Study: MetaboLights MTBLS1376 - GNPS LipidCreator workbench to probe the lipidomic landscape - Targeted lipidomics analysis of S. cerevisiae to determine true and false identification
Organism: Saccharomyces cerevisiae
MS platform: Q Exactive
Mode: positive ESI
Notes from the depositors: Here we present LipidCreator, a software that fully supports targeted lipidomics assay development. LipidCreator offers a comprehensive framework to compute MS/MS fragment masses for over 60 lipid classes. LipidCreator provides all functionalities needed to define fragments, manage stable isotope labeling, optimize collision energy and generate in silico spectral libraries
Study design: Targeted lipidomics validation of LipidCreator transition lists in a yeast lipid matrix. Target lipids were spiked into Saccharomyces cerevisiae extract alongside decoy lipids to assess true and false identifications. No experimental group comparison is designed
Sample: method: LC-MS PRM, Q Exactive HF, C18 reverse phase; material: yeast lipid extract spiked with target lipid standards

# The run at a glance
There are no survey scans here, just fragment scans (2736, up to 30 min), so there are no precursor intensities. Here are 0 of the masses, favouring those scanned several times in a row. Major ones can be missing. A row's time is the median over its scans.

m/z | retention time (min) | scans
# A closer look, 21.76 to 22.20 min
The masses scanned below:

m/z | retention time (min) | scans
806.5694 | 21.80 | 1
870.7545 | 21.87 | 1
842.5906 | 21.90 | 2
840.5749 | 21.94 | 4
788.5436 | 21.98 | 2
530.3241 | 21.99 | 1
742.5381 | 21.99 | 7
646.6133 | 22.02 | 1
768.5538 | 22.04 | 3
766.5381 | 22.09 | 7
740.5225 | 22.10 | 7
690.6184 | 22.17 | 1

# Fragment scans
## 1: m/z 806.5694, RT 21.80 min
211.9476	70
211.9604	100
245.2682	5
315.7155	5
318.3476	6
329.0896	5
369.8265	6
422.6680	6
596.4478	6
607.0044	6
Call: Tentative composition C46H81NO8P+.

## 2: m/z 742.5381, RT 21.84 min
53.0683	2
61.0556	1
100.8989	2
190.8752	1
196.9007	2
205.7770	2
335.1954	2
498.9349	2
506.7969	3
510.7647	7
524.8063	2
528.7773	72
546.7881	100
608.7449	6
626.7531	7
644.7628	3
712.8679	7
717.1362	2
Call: Tentative composition C41H77NO8P+. This spectrum alone may not be enough to confirm it. Much of the strong signal is not assigned to this ion.

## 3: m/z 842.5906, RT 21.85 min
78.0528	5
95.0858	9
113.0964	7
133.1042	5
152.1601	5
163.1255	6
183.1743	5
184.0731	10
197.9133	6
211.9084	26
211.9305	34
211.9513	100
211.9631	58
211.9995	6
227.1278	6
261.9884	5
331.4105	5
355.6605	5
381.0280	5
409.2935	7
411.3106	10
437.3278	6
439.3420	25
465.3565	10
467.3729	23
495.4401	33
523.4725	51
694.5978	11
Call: Small ions: 113.0964 C7H13O+, 95.0858 C7H11+. Formula: undetermined. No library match.

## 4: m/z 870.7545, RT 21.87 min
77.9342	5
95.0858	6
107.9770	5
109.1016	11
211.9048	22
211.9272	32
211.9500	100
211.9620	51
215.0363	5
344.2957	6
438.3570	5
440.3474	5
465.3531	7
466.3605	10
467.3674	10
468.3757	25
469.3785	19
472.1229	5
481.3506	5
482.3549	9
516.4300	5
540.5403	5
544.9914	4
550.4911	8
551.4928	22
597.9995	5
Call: Tentative composition C55H100NO6+. Much of the strong signal is not assigned to this ion.

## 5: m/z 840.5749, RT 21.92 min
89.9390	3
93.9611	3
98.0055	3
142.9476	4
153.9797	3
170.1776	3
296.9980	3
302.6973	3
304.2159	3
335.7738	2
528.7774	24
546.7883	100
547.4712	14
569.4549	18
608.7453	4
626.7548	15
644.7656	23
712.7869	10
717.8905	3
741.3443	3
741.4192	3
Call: Tentative composition C46H83NO10P+. A better scan would help confirm this. Much of the strong signal is not assigned to this ion.

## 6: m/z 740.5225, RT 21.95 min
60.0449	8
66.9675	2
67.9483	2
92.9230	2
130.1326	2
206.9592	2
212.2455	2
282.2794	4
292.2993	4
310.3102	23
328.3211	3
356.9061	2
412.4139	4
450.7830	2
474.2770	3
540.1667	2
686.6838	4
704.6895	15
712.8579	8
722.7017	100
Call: Tentative composition C41H75NO8P+. Much of the strong signal is not assigned to this ion.

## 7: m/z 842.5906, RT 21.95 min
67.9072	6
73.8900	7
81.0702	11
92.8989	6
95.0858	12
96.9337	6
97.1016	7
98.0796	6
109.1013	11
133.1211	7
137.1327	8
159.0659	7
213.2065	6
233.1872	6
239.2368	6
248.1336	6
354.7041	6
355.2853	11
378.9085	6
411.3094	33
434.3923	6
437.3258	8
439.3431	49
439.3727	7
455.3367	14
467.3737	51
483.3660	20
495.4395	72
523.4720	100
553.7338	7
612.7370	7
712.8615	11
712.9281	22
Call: Tentative composition C46H85NO10P+. (p = 0.57). Class: Glycerophospholipids.
Annotated peaks: m/z 523.4720 C33H63O4+; m/z 467.3737 C28H51O5+; m/z 455.3367 C26H47O6+; m/z 439.3431 C26H47O5+; m/z 437.3258 C26H45O5+; m/z 355.2853 C21H39O4+; m/z 239.2368 C16H31O+; m/z 159.0659 C7H11O4+; m/z 137.1327 C10H17+; m/z 109.1013 C8H13+; m/z 97.1016 C7H13+; m/z 95.0858 C7H11+; m/z 81.0702 C6H9+

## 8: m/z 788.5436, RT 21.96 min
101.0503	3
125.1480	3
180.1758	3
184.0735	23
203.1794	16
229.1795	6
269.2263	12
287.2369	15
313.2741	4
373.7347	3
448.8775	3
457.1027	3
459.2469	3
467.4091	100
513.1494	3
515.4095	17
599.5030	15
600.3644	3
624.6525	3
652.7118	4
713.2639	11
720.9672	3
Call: Tentative composition C42H79NO10P+. (p = 0.62).
Annotated peaks: m/z 599.5030 C39H67O4+; m/z 515.4095 C33H55O4+; m/z 467.4091 C29H55O4+; m/z 287.2369 C20H31O+; m/z 269.2263 C20H29+; m/z 229.1795 C13H25O3+; m/z 203.1794 C15H23+; m/z 184.0735 C5H15NO4P+

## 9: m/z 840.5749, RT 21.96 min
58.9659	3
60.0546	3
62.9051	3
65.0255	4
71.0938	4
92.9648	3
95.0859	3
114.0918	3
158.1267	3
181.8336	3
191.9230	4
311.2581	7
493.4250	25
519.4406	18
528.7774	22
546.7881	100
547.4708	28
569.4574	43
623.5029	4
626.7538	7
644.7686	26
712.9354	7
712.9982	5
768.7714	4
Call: Tentative composition C46H83NO10P+. A better scan would help confirm this. Much of the strong signal is not assigned to this ion.

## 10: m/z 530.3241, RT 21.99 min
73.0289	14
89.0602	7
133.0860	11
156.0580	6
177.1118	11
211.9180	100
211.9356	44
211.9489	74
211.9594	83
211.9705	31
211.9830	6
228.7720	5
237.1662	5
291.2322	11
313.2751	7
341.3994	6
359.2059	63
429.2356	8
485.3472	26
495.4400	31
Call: Small ions: 133.0860 C6H13O3+, 89.0602 C4H9O2+, 73.0289 C3H5O2+. Formula: undetermined. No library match.

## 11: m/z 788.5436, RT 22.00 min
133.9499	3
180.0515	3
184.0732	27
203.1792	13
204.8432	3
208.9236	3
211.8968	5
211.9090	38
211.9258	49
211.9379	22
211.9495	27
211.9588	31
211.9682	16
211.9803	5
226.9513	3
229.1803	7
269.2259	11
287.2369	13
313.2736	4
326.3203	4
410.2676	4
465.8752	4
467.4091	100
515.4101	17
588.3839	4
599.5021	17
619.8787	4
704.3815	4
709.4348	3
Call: Tentatively the lipid PS 36:2 (C42H78NO10P, [M+H]+). (p = 0.59).
Annotated peaks: m/z 515.4101 C33H55O4+; m/z 467.4091 C29H55O4+; m/z 410.2676 C19H41NO6P+; m/z 313.2736 C19H37O3+; m/z 287.2369 C20H31O+; m/z 269.2259 C20H29+; m/z 229.1803 C13H25O3+; m/z 203.1792 C15H23+; m/z 184.0732 C5H15NO4P+

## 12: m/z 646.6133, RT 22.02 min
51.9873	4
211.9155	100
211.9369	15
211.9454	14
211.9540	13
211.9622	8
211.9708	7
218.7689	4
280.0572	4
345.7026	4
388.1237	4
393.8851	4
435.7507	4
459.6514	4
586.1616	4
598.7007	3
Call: Reads as inorganic or metal-containing ion. (p = 0.80)

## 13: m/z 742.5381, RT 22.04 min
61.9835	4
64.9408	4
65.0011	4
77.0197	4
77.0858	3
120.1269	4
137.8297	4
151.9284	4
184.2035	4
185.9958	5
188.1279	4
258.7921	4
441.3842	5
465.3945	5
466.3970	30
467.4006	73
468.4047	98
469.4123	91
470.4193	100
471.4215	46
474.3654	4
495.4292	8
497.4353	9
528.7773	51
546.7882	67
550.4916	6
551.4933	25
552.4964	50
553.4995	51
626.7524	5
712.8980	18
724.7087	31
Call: Tentative composition C41H77NO8P+.

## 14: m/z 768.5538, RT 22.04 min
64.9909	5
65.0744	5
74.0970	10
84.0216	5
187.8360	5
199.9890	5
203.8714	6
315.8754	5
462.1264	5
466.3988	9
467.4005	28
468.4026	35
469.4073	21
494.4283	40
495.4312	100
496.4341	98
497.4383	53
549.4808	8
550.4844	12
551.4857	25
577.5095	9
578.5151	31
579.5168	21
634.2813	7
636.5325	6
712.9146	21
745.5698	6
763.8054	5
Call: Tentative composition C43H79NO8P+.

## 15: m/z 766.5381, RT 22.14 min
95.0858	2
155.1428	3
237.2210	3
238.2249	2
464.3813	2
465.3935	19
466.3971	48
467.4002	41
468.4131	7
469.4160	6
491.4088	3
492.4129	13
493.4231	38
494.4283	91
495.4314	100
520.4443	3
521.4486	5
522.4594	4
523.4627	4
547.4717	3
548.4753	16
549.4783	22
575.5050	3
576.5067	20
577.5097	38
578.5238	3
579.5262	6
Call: Tentative composition C43H77NO8P+.

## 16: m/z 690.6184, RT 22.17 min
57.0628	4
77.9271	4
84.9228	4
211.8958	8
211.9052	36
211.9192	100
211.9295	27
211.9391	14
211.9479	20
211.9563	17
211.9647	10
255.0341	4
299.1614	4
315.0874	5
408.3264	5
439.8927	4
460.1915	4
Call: Reads as inorganic or metal-containing ion. (p = 0.80)

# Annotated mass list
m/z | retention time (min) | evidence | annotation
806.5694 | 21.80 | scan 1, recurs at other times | tentatively C46H81NO8P+ (perhaps background, or a peak's tail)
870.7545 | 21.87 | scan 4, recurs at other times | tentatively C55H100NO6+ (the spectrum may be mixed) (perhaps background, or a peak's tail)
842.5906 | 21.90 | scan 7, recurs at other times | tentatively C46H85NO10P+ (perhaps background, or a peak's tail)
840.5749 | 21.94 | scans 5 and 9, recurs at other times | tentatively C46H83NO10P+ (the spectrum may be mixed) (perhaps background, or a peak's tail)
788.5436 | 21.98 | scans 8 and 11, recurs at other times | tentatively PS 36:2, C42H78NO10P [M+H]+ (perhaps background, or a peak's tail)
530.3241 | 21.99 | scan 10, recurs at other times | unknown (perhaps background, or a peak's tail)
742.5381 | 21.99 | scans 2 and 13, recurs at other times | tentatively C41H77NO8P+ (the spectrum may be mixed) (perhaps background, or a peak's tail)
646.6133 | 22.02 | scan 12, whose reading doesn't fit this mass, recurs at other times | unknown (perhaps background, or a peak's tail)
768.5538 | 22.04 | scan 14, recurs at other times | tentatively C43H79NO8P+ (perhaps background, or a peak's tail)
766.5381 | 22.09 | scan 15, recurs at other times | tentatively C43H77NO8P+ (perhaps background, or a peak's tail)
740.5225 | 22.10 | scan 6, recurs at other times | tentatively C41H75NO8P+ (the spectrum may be mixed) (perhaps background, or a peak's tail)
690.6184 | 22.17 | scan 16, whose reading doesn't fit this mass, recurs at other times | unknown (perhaps background, or a peak's tail)